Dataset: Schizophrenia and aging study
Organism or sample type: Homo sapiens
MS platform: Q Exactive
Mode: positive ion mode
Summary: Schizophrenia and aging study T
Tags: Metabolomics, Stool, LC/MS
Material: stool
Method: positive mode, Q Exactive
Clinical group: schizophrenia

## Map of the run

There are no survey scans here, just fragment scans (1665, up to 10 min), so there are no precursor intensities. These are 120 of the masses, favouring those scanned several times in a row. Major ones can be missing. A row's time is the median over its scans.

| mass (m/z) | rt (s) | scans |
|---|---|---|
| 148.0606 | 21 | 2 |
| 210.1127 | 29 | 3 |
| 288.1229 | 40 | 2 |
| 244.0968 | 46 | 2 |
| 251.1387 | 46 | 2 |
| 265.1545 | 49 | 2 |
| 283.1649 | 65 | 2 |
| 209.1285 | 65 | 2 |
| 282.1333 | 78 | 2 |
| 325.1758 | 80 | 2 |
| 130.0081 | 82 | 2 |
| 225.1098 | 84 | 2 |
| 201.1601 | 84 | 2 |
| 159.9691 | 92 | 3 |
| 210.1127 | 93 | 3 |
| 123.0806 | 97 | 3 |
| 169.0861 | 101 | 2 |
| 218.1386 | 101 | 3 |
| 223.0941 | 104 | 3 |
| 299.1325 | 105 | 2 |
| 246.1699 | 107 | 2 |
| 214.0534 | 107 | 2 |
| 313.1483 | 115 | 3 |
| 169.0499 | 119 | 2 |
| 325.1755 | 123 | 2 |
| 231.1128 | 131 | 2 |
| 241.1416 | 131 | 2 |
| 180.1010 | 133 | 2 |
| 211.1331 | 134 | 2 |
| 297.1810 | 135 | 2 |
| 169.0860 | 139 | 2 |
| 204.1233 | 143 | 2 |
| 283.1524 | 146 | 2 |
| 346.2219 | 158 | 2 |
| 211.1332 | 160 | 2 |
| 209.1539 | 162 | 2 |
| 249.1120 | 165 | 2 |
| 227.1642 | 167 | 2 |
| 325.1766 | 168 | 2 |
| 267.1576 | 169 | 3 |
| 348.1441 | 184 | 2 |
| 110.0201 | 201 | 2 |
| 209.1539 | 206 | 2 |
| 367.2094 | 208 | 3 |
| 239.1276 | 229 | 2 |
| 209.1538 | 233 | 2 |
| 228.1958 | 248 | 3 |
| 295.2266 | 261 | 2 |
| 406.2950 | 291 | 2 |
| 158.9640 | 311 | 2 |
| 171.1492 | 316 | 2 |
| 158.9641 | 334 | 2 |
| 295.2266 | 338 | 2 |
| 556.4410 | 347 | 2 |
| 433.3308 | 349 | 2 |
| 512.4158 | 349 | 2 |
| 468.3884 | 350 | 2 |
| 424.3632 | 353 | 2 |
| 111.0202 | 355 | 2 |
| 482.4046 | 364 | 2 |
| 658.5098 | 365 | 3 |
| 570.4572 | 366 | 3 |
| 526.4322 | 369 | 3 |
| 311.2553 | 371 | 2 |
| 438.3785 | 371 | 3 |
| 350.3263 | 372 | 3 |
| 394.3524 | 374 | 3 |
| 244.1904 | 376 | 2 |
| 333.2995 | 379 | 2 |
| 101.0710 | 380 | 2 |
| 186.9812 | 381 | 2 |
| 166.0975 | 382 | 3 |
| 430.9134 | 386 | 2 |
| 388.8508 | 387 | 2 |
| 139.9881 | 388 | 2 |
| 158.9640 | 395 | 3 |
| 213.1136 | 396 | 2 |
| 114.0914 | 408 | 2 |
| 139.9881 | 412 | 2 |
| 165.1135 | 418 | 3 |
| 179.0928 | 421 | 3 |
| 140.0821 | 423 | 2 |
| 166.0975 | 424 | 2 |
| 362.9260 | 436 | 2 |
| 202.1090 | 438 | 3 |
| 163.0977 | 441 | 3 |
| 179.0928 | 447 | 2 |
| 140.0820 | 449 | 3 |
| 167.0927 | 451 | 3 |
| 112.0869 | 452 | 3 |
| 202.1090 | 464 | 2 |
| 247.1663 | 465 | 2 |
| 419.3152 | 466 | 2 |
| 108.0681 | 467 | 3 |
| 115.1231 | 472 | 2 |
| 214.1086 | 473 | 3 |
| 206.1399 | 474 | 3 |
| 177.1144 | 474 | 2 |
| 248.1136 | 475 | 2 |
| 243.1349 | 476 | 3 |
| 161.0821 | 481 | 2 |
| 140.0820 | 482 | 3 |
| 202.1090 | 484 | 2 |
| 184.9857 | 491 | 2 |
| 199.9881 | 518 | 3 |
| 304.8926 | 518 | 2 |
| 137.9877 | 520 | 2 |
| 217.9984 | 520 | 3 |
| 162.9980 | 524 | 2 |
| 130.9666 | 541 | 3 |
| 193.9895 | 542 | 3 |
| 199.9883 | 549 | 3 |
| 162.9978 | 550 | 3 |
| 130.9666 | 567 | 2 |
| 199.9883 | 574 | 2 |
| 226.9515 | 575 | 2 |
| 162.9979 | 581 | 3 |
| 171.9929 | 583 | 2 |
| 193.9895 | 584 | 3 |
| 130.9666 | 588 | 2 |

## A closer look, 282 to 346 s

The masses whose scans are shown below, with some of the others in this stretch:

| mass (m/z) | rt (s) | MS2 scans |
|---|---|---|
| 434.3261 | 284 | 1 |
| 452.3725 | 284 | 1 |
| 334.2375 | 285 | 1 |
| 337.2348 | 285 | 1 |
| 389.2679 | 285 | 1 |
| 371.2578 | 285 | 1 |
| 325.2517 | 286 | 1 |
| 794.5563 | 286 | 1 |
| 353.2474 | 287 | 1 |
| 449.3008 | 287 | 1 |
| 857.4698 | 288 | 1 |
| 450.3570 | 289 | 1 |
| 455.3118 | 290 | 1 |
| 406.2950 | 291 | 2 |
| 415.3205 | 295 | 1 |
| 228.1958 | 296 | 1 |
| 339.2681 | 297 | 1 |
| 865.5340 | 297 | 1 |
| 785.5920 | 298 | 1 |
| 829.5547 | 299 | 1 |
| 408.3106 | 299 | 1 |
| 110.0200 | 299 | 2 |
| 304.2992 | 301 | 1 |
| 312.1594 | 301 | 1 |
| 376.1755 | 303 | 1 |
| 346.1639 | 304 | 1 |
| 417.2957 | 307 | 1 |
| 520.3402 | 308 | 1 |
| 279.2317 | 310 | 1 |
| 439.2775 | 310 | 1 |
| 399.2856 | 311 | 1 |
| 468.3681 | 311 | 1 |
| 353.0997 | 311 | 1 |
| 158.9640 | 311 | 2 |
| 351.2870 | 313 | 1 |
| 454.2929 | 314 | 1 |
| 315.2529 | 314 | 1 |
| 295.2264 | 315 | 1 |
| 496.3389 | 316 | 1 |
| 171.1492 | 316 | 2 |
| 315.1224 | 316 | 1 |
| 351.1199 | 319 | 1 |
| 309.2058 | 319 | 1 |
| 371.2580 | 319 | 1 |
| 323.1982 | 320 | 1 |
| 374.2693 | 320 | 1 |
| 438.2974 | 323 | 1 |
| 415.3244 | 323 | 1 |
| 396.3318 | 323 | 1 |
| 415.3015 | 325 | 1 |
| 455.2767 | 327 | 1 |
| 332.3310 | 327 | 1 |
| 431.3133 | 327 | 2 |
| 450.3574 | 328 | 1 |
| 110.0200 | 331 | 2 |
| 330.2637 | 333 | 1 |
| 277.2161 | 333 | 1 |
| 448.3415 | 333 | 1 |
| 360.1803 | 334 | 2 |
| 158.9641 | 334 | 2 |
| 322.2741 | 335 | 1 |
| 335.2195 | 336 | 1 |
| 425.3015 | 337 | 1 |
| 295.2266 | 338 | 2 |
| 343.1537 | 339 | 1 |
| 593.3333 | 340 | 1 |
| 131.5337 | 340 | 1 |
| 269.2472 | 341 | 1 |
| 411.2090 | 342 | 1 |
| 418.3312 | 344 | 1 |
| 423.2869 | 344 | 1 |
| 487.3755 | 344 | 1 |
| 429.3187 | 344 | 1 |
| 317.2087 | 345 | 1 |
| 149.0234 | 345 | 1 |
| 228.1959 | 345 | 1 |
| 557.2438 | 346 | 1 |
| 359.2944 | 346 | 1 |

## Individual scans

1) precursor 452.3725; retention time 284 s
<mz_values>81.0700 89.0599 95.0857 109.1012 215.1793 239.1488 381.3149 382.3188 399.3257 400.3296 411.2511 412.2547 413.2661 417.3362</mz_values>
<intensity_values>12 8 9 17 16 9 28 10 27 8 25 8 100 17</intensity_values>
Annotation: Tentative composition C27H50NO4+. Much of the strong signal is not assigned to this ion.

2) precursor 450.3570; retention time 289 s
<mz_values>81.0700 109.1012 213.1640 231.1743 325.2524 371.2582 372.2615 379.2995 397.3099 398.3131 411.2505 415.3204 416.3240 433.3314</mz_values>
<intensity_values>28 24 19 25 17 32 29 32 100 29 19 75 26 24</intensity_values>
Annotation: Likely formula C27H44O4 ([M+NH4]+, ion C27H48NO4+). Confidence 0.85.
Peaks:
81.0700 C6H9+
109.1012 C8H13+
213.1640 C16H21+
231.1743 C16H23O+
379.2995 C27H39O+
397.3099 C27H41O2+ (loss of 2 H2O + NH3)
415.3204 C27H43O3+ (loss of H2O + NH3)
433.3314 C27H45O4+ (loss of NH3)

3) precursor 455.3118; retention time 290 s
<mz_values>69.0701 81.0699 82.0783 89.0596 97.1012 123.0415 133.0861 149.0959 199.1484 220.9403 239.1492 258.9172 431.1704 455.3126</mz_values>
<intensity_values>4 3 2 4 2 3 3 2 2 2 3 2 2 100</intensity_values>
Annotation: Comes out with scan 2, and together they fit one molecule, C27H44O4, as [M+NH4]+ there and [M+Na]+ here. That would make the ion C27H44NaO4+.
Peaks:
69.0701 C5H9+
81.0699 C6H9+
97.1012 C7H13+
123.0415 C5H8NaO2+
149.0959 C10H13O+
199.1484 C15H19+
455.3126 C27H44NaO4+ precursor

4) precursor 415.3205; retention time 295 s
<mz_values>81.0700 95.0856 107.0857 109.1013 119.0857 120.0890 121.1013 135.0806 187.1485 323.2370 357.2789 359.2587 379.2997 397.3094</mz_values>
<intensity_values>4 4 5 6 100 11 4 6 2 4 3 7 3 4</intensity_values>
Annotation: Composition C27H43O3+; not identified further. Confidence 1.00. Likely class: Prenol lipids.
Peaks:
81.0700 C6H9+
95.0856 C7H11+
107.0857 C8H11+
109.1013 C8H13+
119.0857 C9H11+
135.0806 C9H11O+
359.2587 C23H35O3+ (loss of C4H8)
397.3094 C27H41O2+ (loss of H2O)

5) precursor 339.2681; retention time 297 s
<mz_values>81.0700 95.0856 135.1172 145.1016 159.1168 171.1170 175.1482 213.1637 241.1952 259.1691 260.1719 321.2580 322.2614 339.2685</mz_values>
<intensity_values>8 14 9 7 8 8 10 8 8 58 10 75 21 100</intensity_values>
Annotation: Tentative composition C24H35O+. Confidence 0.81.
Peaks:
81.0700 C6H9+
95.0856 C7H11+
135.1172 C10H15+
145.1016 C11H13+ (loss of C13H22O)
159.1168 C12H15+ (loss of C12H20O)
171.1170 C13H15+ (loss of C11H20O)
175.1482 C13H19+ (loss of C11H16O)
213.1637 C16H21+ (loss of C8H14O)
241.1952 C18H25+ (loss of C6H10O)
321.2580 C24H33+ (loss of H2O)
339.2685 C24H35O+ precursor

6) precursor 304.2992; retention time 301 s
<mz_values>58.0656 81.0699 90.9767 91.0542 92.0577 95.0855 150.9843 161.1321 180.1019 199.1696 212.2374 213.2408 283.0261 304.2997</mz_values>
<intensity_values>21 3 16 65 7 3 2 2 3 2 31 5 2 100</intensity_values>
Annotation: Benzododecinium, CCCCCCCCCCCC[N+](C)(C)Cc1ccccc1 or a close isomer (C21H38N, [M]+). Confidence 0.92. Likely class: Benzene and substituted derivatives.
Peaks:
58.0656 C3H8N+
81.0699 C6H9+
91.0542 C7H7+
95.0855 C7H11+
212.2374 C14H30N+ (loss of C7H8)
304.2997 C21H38N+ precursor

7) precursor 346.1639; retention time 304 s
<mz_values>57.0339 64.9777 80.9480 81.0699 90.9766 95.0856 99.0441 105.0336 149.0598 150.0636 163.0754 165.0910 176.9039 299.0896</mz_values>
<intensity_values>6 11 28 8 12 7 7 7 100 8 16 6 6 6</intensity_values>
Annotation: Likely formula C19H20O5 ([M+NH4]+, ion C19H24NO5+). Confidence 0.94.
Peaks:
57.0339 C3H5O+
81.0699 C6H9+
95.0856 C7H11+
99.0441 C5H7O2+
105.0336 C7H5O+
149.0598 C9H9O2+ (loss of C10H15NO3)
163.0754 C10H11O2+ (loss of C9H13NO3)
165.0910 C10H13O2+ (loss of C9H11NO3)
Chance of each structure for C19H20O5 [M+NH4]+:
3-(2-benzoyloxyethoxy)propyl benzoate, O=C(OCCCOCCOC(=O)c1ccccc1)c1ccccc1 (0.29)
2-(2-benzoyloxypropoxy)ethyl benzoate, CC(COCCOC(=O)c1ccccc1)OC(=O)c1ccccc1 (0.20)
2-(1-benzoyloxypropan-2-yloxy)ethyl benzoate, CC(COC(=O)c1ccccc1)OCCOC(=O)c1ccccc1 (0.06)
not listed (0.45)

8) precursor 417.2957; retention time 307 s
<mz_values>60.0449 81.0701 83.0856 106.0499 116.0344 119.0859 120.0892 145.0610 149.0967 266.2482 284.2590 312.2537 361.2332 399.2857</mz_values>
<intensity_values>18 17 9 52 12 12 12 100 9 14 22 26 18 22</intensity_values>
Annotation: Likely formula C21H40N2O6 ([M+H]+, ion C21H41N2O6+). Confidence 0.95. Likely class: Carboxylic acids and derivatives.
Peaks:
60.0449 C2H6NO+
81.0701 C6H9+
83.0856 C6H11+
106.0499 C3H8NO3+
116.0344 C4H6NO3+
119.0859 C9H11+
145.0610 C5H9N2O3+
149.0967 C10H13O+
266.2482 C17H32NO+ (loss of C4H9NO5)
284.2590 C17H34NO2+ (loss of C4H7NO4)
312.2537 C18H34NO3+ (loss of C3H7NO3)
361.2332 C17H33N2O6+ (loss of C4H8)
399.2857 C21H39N2O5+ (loss of H2O)
Chance of each structure for C21H40N2O6 [M+H]+:
CCCCCCCCCCCCCC(O)CC(=O)NCC(=O)NC(CO)C(=O)O (in silico) (0.15)
CC(C)CCCCCCCCCCC(O)CC(=O)NCC(=O)NC(CO)C(=O)O (in silico) (0.06)
not listed (0.79)

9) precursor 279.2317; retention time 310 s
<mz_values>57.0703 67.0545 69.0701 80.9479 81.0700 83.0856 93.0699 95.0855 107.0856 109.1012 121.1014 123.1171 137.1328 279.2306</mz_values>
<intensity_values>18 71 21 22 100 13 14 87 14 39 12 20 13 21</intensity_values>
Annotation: Composition C18H31O2+; not identified further. Confidence 1.00.
Peaks:
57.0703 C4H9+
67.0545 C5H7+
69.0701 C5H9+
81.0700 C6H9+ (loss of C12H22O2)
83.0856 C6H11+ (loss of C12H20O2)
93.0699 C7H9+ (loss of C11H22O2)
95.0855 C7H11+ (loss of C11H20O2)
107.0856 C8H11+ (loss of C10H20O2)
109.1012 C8H13+ (loss of C10H18O2)
121.1014 C9H13+ (loss of C9H18O2)
123.1171 C9H15+ (loss of C9H16O2)
137.1328 C10H17+ (loss of C8H14O2)
279.2306 C18H31O2+ precursor

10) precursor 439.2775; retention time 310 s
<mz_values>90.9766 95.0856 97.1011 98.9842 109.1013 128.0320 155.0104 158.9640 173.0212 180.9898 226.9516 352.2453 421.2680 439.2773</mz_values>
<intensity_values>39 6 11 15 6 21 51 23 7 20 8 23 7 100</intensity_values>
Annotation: Appears at about the same time as scan 8, and the two masses fit one molecule, C21H40N2O6, as [M+H]+ there and [M+Na]+ here. That would make the ion C21H40N2NaO6+.
Peaks:
95.0856 C7H11+
97.1011 C7H13+
109.1013 C8H13+
128.0320 C3H7NNaO3+
352.2453 C18H35NNaO4+ (loss of C3H5NO2)
421.2680 C21H38N2NaO5+ (loss of H2O)
439.2773 C21H40N2NaO6+ precursor

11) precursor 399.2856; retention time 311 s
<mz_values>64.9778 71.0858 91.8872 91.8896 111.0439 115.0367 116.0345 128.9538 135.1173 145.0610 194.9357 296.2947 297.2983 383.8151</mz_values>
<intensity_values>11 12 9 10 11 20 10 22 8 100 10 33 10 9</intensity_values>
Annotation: Tentative composition C21H39N2O5+. Confidence 0.83.
Peaks:
71.0858 C5H11+
111.0439 C6H7O2+
116.0345 C4H6NO3+
135.1173 C10H15+
145.0610 C5H9N2O3+
296.2947 C19H38NO+ (loss of C2HNO4)

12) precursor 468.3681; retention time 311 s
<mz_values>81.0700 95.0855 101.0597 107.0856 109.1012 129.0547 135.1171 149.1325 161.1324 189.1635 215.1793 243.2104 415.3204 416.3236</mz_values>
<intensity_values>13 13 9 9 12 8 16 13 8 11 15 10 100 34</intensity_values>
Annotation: Likely formula C27H46O5 ([M+NH4]+, ion C27H50NO5+). Confidence 0.96. Likely class: Steroids and steroid derivatives.
Peaks:
81.0700 C6H9+
95.0855 C7H11+
101.0597 C5H9O2+
107.0856 C8H11+
109.1012 C8H13+
129.0547 C6H9O3+
135.1171 C10H15+
149.1325 C11H17+
161.1324 C12H17+
189.1635 C14H21+
215.1793 C16H23+
243.2104 C18H27+
415.3204 C27H43O3+ (loss of 2 H2O + NH3)

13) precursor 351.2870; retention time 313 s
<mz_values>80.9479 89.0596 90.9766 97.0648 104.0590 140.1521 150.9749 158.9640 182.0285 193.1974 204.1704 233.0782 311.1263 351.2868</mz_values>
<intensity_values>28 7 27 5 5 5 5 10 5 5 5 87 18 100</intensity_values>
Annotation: Tentative composition C20H40NaO3+. This ion alone may not settle the call. Much of the strong signal is not assigned to this ion.

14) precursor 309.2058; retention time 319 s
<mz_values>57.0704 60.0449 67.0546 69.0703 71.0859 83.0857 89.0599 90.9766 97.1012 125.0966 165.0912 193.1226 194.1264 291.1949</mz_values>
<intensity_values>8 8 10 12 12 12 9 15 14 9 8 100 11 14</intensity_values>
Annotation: Likely formula C18H28O4 ([M+H]+, ion C18H29O4+). Confidence 0.82.
Peaks:
57.0704 C4H9+
67.0546 C5H7+
69.0703 C5H9+
71.0859 C5H11+
83.0857 C6H11+
97.1012 C7H13+
125.0966 C8H13O+ (loss of C10H16O3)
165.0912 C10H13O2+ (loss of C8H16O2)
193.1226 C12H17O2+ (loss of C6H12O2)
291.1949 C18H27O3+ (loss of H2O)

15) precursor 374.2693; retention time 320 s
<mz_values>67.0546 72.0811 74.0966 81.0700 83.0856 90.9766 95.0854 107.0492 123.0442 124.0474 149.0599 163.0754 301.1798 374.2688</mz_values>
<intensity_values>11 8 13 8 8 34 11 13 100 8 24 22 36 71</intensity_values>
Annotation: Likely formula C23H35NO3 ([M+H]+, ion C23H36NO3+). Confidence 0.93. Likely class: Phenols.
Peaks:
67.0546 C5H7+
72.0811 C4H10N+
74.0966 C4H12N+
81.0700 C6H9+
83.0856 C6H11+
95.0854 C7H11+
107.0492 C7H7O+
123.0442 C7H7O2+
149.0599 C9H9O2+
163.0754 C10H11O2+
301.1798 C19H25O3+ (loss of C4H11N)
374.2688 C23H36NO3+ precursor
Chance of each structure for C23H35NO3 [M+H]+:
CC(C)CNC(=O)C=CC=CCCCCCCCCc1ccc(O)c(O)c1 (in silico) (0.20)
not listed (0.80)

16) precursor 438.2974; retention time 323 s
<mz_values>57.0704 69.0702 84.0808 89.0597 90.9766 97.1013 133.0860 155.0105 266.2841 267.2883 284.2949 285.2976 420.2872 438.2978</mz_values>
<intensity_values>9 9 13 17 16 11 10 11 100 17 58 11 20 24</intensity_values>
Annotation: [M+H]+ of C21H44NO6P. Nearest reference: LPE O-16:1; the fit is partial.
Peaks:
84.0808 C5H10N+
97.1013 C7H13+
155.0105 C3H8O5P+
266.2841 C18H36N+ (loss of C3H9O6P)
284.2949 C18H38NO+ (loss of C3H7O5P)
438.2978 C21H45NO6P+ precursor

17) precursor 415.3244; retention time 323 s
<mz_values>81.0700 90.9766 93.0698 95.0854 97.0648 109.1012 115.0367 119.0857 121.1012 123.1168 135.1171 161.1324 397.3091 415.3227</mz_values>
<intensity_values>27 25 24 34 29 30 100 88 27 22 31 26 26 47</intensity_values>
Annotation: Fragments with one fitting formula: 161.1324 C12H17+, 135.1171 C10H15+, 123.1168 C9H15+, 121.1012 C9H13+, 119.0857 C9H11+, 109.1012 C8H13+, 97.0648 C6H9O+, 95.0854 C7H11+, 93.0698 C7H9+, 81.0700 C6H9+. No confident formula. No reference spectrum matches.

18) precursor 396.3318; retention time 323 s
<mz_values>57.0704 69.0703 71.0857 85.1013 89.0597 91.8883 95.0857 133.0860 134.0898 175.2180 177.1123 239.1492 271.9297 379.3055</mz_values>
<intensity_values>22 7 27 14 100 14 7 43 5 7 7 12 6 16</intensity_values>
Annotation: Likely formula C20H42O6 ([M+NH4]+, ion C20H46NO6+). Confidence 0.95.
Peaks:
57.0704 C4H9+
69.0703 C5H9+
71.0857 C5H11+
85.1013 C6H13+
89.0597 C4H9O2+
95.0857 C7H11+
133.0860 C6H13O3+
177.1123 C8H17O4+
239.1492 C10H23O6+ (loss of C10H23N)
379.3055 C20H43O6+ (loss of NH3)
Chance of each structure for C20H42O6 [M+NH4]+:
2-[2-[2-[2-(2-decoxyethoxy)ethoxy]ethoxy]ethoxy]ethanol, CCCCCCCCCCOCCOCCOCCOCCOCCO (0.52)
CCCCC(C)CCCCOCCOCCOCCOCCOCCO (0.06)
CCCCCCC(C)CCOCCOCCOCCOCCOCCO (0.05)
CC(C)CCCCCCCOCCOCCOCCOCCOCCO (0.04)
CCCCCC(C)CCCOCCOCCOCCOCCOCCO (0.04)
not listed (0.29)

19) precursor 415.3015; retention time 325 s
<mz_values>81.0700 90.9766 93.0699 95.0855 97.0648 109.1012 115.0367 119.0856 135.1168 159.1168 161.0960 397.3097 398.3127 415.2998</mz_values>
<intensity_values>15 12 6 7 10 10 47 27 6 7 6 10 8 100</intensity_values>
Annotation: Fragments with one fitting formula: 159.1168 C12H15+, 135.1168 C10H15+, 119.0856 C9H11+, 109.1012 C8H13+, 97.0648 C6H9O+, 95.0855 C7H11+, 93.0699 C7H9+, 81.0700 C6H9+. No confident formula. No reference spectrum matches.

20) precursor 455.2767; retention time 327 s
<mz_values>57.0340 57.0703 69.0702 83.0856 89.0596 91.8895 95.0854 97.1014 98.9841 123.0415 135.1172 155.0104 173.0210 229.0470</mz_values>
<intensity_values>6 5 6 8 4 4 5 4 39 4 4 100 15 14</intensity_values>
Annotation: Likely formula C21H43O8P ([M+H]+, ion C21H44O8P+). Confidence 0.95.
Peaks:
57.0340 C3H5O+
57.0703 C4H9+
69.0702 C5H9+
83.0856 C6H11+
95.0854 C7H11+
98.9841 H4O4P+
155.0104 C3H8O5P+
173.0210 C3H10O6P+
229.0470 C6H14O7P+

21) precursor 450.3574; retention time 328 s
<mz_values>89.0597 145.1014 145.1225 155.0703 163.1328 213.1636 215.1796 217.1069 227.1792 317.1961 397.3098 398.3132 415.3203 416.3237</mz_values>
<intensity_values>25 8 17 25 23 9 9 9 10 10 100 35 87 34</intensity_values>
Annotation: Likely formula C27H44O4 ([M+NH4]+, ion C27H48NO4+). Confidence 0.93. Likely class: Steroids and steroid derivatives.
Peaks:
145.1014 C11H13+
145.1225 C8H17O2+
155.0703 C8H11O3+
163.1328 C8H19O3+
213.1636 C16H21+
215.1796 C16H23+
227.1792 C17H23+
397.3098 C27H41O2+ (loss of 2 H2O + NH3)
415.3203 C27H43O3+ (loss of H2O + NH3)

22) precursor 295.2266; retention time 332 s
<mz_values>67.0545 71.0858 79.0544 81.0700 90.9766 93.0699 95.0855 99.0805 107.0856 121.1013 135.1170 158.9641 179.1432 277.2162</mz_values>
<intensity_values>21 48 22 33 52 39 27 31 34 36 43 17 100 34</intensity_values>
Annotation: Likely formula C18H30O3 ([M+H]+, ion C18H31O3+). Confidence 0.81.
Peaks:
67.0545 C5H7+
71.0858 C5H11+
79.0544 C6H7+
81.0700 C6H9+
93.0699 C7H9+
95.0855 C7H11+
99.0805 C6H11O+ (loss of C12H20O2)
107.0856 C8H11+ (loss of C10H20O3)
121.1013 C9H13+ (loss of C9H18O3)
135.1170 C10H15+ (loss of C8H16O3)
179.1432 C12H19O+ (loss of C6H12O2)
277.2162 C18H29O2+ (loss of H2O)

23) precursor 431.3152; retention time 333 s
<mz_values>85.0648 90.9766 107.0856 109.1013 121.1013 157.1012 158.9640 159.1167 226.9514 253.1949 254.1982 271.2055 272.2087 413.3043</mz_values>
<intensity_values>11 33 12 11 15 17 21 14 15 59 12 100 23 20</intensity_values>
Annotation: Likely formula C27H42O4 ([M+H]+, ion C27H43O4+). Confidence 0.96. Likely class: Steroids and steroid derivatives.
Peaks:
85.0648 C5H9O+
107.0856 C8H11+
109.1013 C8H13+
121.1013 C9H13+
157.1012 C12H13+
159.1167 C12H15+
253.1949 C19H25+ (loss of C8H18O4)
271.2055 C19H27O+ (loss of C8H16O3)
413.3043 C27H41O3+ (loss of H2O)

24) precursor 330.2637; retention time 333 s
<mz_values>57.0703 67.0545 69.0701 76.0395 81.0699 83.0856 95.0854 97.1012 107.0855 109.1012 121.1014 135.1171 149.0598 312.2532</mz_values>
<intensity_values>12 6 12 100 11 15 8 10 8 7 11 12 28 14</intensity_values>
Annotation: Putatively 3-hydroxyhexadecanoyl glycine (C18H35NO4, [M+H]+): CCCCCCCCCCCCCC(O)CC(=O)NCC(=O)O Branching and double-bond position are not determined by this spectrum. (Organic acids and derivatives / Carboxylic acids and derivatives).
Peaks:
57.0703 C4H9+
67.0545 C5H7+
69.0701 C5H9+
76.0395 C2H6NO2+
81.0699 C6H9+
83.0856 C6H11+
95.0854 C7H11+
97.1012 C7H13+
107.0855 C8H11+
109.1012 C8H13+
121.1014 C9H13+
135.1171 C10H15+
312.2532 C18H34NO3+ (loss of H2O)

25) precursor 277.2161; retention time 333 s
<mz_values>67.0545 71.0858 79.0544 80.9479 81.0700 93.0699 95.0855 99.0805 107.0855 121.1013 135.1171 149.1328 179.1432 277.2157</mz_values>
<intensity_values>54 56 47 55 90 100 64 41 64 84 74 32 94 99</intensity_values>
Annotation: Elutes with scan 22, and together they fit one molecule, C18H30O3, as [M+H]+ there and [M+H-H2O]+ here. The ion is then C18H29O2+.
Peaks:
67.0545 C5H7+
71.0858 C5H11+
79.0544 C6H7+ (loss of C12H22O2)
81.0700 C6H9+ (loss of C12H20O2)
93.0699 C7H9+ (loss of C11H20O2)
95.0855 C7H11+ (loss of C11H18O2)
99.0805 C6H11O+ (loss of C12H18O)
107.0855 C8H11+ (loss of C10H18O2)
121.1013 C9H13+ (loss of C9H16O2)
135.1171 C10H15+ (loss of C8H14O2)
149.1328 C11H17+ (loss of C7H12O2)
179.1432 C12H19O+ (loss of C6H10O)
277.2157 C18H29O2+ precursor

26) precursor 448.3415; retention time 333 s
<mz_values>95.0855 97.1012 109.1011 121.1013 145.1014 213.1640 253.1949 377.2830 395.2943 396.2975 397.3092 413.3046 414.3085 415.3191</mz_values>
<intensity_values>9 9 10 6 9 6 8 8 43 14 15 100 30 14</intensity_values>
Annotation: [M+NH4]+ of C27H42O4; a weak lead is CC(CCCC(C)C1CCC2C3C(O)CC4=CC(=O)CCC4(C)C3CCC12C)C(=O)O or something close to it. Confidence 0.56. Likely class: Steroids and steroid derivatives.
Peaks:
95.0855 C7H11+
97.1012 C7H13+
109.1011 C8H13+
121.1013 C9H13+
145.1014 C11H13+
213.1640 C16H21+
377.2830 C27H37O+
395.2943 C27H39O2+ (loss of 2 H2O + NH3)
413.3046 C27H41O3+ (loss of H2O + NH3)
Chance of each structure for C27H42O4 [M+NH4]+:
CC(CCCC(C)C1CCC2C3C(O)CC4=CC(=O)CCC4(C)C3CCC12C)C(=O)O (0.27)
not listed (0.73)

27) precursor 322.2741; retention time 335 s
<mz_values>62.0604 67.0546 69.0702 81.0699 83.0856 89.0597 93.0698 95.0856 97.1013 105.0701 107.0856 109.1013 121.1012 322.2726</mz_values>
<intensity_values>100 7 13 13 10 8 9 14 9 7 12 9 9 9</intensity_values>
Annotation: N-acylethanolamine; NAE 18:3; C20H35NO2; [M+H]+.
Peaks:
62.0604 C2H8NO+
67.0546 C5H7+
69.0702 C5H9+
81.0699 C6H9+
83.0856 C6H11+
93.0698 C7H9+
95.0856 C7H11+
97.1013 C7H13+
105.0701 C8H9+
107.0856 C8H11+
109.1013 C8H13+
121.1012 C9H13+
322.2726 C20H36NO2+ precursor

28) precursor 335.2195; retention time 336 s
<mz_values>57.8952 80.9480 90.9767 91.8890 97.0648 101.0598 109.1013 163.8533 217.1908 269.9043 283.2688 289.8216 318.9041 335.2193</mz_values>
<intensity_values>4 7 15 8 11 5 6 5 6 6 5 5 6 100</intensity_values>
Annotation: Tentative composition C18H32NaO4+. This ion alone may not settle the call.

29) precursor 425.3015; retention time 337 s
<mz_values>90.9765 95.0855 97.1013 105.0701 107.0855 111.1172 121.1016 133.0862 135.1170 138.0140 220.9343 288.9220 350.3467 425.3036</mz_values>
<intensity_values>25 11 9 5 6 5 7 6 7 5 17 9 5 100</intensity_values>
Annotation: Fragments with one fitting formula: 135.1170 C10H15+, 133.0862 C6H13O3+, 121.1016 C9H13+, 111.1172 C8H15+, 107.0855 C8H11+, 105.0701 C8H9+, 97.1013 C7H13+, 95.0855 C7H11+. Often a marker: 133.0862 (polyethylene glycol unit); isomers are possible. No confident formula. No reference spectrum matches.

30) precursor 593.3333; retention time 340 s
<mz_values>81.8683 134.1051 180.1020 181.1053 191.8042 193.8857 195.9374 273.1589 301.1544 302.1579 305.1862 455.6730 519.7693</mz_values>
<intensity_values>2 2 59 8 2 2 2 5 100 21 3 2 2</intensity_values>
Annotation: Composition C33H45N4O6+; not identified further. Confidence 1.00.
Peaks:
180.1020 C10H14NO2+
273.1589 C16H21N2O2+
301.1544 C17H21N2O3+

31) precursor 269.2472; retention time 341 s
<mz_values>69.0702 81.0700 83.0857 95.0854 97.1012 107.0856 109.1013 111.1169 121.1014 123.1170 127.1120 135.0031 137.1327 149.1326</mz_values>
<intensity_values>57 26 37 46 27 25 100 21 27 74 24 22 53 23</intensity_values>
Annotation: Likely formula C17H32O2 ([M+H]+, ion C17H33O2+). Confidence 0.85.
Peaks:
69.0702 C5H9+
81.0700 C6H9+ (loss of C11H24O2)
83.0857 C6H11+ (loss of C11H22O2)
95.0854 C7H11+ (loss of C10H22O2)
97.1012 C7H13+ (loss of C10H20O2)
107.0856 C8H11+
109.1013 C8H13+ (loss of C9H20O2)
111.1169 C8H15+ (loss of C9H18O2)
121.1014 C9H13+
123.1170 C9H15+ (loss of C8H18O2)
127.1120 C8H15O+ (loss of C9H18O)
137.1327 C10H17+ (loss of C7H16O2)
Chance of each structure for C17H32O2 [M+H]+:
CC(O)CC1C(C)(O)CCC2C(C)(C)CCCC21C (0.16)
not listed (0.84)

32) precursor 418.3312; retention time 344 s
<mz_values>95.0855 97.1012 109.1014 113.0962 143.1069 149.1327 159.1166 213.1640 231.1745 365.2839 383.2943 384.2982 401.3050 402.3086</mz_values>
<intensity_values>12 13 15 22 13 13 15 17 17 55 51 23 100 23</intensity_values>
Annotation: Composition C26H44NO3+; not identified further. Confidence 0.99. Likely class: Steroids and steroid derivatives.
Peaks:
95.0855 C7H11+
97.1012 C7H13+
109.1014 C8H13+
113.0962 C7H13O+
143.1069 C8H15O2+
149.1327 C11H17+
159.1166 C12H15+
213.1640 C16H21+
231.1745 C16H23O+ (loss of C10H21NO2)
365.2839 C26H37O+ (loss of 2 H2O + NH3)
383.2943 C26H39O2+ (loss of H2O + NH3)
401.3050 C26H41O3+ (loss of NH3)

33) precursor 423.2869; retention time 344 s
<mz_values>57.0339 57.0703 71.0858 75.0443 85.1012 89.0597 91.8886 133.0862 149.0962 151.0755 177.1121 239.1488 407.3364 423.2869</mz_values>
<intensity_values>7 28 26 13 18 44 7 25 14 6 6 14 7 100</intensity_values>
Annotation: Likely formula C26H40O3 ([M+Na]+, ion C26H40NaO3+). This ion alone may not settle the call. Confidence 0.90.
Peaks:
57.0339 C3H5O+
57.0703 C4H9+
71.0858 C5H11+
75.0443 C3H7O2+
85.1012 C6H13+
149.0962 C10H13O+
151.0755 C9H11O2+
423.2869 C26H40NaO3+ precursor

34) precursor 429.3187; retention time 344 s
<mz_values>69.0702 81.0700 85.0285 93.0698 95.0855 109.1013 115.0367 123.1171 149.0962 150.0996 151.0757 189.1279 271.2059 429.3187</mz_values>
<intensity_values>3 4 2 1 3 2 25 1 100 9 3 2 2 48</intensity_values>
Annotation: Likely formula C22H46O6 ([M+Na]+, ion C22H46NaO6+). Confidence 0.72.
Peaks:
115.0367 C3H8NaO3+
149.0962 C10H13O+
429.3187 C22H46NaO6+ precursor

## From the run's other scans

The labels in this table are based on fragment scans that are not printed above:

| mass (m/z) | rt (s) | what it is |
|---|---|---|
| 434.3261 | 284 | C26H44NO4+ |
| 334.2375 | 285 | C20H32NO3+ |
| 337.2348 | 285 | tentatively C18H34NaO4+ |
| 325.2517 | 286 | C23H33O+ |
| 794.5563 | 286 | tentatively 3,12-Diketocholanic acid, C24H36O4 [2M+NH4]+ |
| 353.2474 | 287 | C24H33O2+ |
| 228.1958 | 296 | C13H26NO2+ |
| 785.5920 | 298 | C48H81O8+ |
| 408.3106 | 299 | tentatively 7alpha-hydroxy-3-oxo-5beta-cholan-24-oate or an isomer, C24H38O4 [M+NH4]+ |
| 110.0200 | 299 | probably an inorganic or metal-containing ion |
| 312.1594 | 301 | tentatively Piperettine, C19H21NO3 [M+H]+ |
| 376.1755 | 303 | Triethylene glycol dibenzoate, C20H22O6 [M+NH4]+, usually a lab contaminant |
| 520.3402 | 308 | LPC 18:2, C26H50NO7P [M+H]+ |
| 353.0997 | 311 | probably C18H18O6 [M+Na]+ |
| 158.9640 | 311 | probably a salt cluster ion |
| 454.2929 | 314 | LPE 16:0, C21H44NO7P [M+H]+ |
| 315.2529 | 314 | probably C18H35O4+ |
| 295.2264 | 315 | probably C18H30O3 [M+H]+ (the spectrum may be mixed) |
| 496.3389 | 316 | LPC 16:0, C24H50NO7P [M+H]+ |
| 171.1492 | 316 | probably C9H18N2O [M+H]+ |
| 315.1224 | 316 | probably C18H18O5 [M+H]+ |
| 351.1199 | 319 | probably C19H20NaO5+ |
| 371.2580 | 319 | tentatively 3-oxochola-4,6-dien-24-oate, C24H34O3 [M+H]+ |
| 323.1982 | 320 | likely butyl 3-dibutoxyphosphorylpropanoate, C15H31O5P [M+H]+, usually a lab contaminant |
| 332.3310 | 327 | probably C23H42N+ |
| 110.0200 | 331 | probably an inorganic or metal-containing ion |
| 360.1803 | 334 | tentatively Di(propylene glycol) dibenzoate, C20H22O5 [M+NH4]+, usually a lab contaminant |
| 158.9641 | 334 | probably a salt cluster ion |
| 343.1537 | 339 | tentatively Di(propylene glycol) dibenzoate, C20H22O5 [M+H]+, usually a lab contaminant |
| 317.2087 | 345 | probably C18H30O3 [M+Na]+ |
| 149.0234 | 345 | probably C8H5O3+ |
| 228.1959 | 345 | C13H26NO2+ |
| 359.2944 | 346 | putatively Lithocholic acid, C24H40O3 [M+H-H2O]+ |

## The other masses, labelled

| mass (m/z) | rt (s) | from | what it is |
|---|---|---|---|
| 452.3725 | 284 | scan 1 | tentatively C27H50NO4+ (the spectrum may be mixed) |
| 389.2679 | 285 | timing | probably [M+H]+ of the molecule that gives 794.5563 (tentatively 3,12-Diketocholanic acid) |
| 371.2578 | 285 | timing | probably [M+H-H2O]+ of the molecule that gives 794.5563 (tentatively 3,12-Diketocholanic acid) |
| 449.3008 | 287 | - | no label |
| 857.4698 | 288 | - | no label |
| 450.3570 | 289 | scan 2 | probably C27H44O4 [M+NH4]+ |
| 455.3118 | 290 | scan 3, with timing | probably [M+Na]+ of the molecule that gives 450.3570 (C27H44O4) |
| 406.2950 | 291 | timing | probably [M+NH4]+ of the molecule that gives 794.5563 (tentatively 3,12-Diketocholanic acid) |
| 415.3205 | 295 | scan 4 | C27H43O3+ |
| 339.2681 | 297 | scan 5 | tentatively C24H35O+ |
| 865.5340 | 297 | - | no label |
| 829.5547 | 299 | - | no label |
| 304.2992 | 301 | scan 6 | Benzododecinium or an isomer, C21H38N [M]+, usually a lab contaminant |
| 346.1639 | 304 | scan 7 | probably C19H20O5 [M+NH4]+ |
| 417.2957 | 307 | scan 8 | probably C21H40N2O6 [M+H]+ |
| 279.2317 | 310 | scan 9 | C18H31O2+ |
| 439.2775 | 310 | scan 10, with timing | probably [M+Na]+ of the molecule that gives 417.2957 (C21H40N2O6) |
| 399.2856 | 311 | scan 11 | tentatively C21H39N2O5+ |
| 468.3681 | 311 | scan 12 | probably C27H46O5 [M+NH4]+ |
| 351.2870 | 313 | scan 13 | tentatively C20H40NaO3+ (the spectrum may be mixed) |
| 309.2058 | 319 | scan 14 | probably C18H28O4 [M+H]+ |
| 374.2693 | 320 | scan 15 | probably C23H35NO3 [M+H]+ |
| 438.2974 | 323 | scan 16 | tentatively LPE O-16:1 or an isomer, C21H44NO6P [M+H]+ |
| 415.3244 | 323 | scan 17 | no label |
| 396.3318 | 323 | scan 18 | probably C20H42O6 [M+NH4]+ |
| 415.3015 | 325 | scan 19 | no label |
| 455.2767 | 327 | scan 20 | probably C21H43O8P [M+H]+ |
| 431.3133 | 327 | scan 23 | probably C27H42O4 [M+H]+ |
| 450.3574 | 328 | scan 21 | probably C27H44O4 [M+NH4]+ |
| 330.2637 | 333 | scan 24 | putatively 3-hydroxyhexadecanoyl glycine or an isomer, C18H35NO4 [M+H]+ |
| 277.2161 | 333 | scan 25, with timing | probably [M+H-H2O]+ of the molecule that gives 295.2266 (C18H30O3) |
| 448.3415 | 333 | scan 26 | tentatively CC(CCCC(C)C1CCC2C3C(O)CC4=CC(=O)CCC4(C)C3CCC12C)C(=O)O or an isomer, C27H42O4 [M+NH4]+ |
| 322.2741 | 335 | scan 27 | NAE 18:3, C20H35NO2 [M+H]+ |
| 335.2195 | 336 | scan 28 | tentatively C18H32NaO4+ |
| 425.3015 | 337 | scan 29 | no label |
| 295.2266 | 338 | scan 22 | probably C18H30O3 [M+H]+ |
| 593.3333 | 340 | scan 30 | C33H45N4O6+ |
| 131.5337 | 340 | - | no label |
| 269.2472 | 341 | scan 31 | probably C17H32O2 [M+H]+ |
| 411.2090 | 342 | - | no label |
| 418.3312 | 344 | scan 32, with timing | probably [M+NH4]+ of the molecule that gives 423.2869 (C26H40O3) |
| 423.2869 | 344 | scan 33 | probably C26H40O3 [M+Na]+ |
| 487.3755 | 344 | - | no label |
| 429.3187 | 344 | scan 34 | probably C22H46O6 [M+Na]+ |
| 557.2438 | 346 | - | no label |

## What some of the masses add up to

- At 286 s, 4 masses probably come from one molecule, tentatively 3,12-Diketocholanic acid (C24H36O4): 794.5563 [2M+NH4]+, 389.2679 [M+H]+, 406.2950 [M+NH4]+ and 371.2578 [M+H-H2O]+.
- At 289 s, 2 masses probably come from one molecule, C27H44O4: 450.3570 [M+NH4]+ and 455.3118 [M+Na]+.
- At 307 s, 2 masses probably come from one molecule, C21H40N2O6: 417.2957 [M+H]+ and 439.2775 [M+Na]+.
- At 338 s, 2 masses probably come from one molecule, C18H30O3: 295.2266 [M+H]+ and 277.2161 [M+H-H2O]+.
- At 344 s, 2 masses probably come from one molecule, C26H40O3: 423.2869 [M+Na]+ and 418.3312 [M+NH4]+.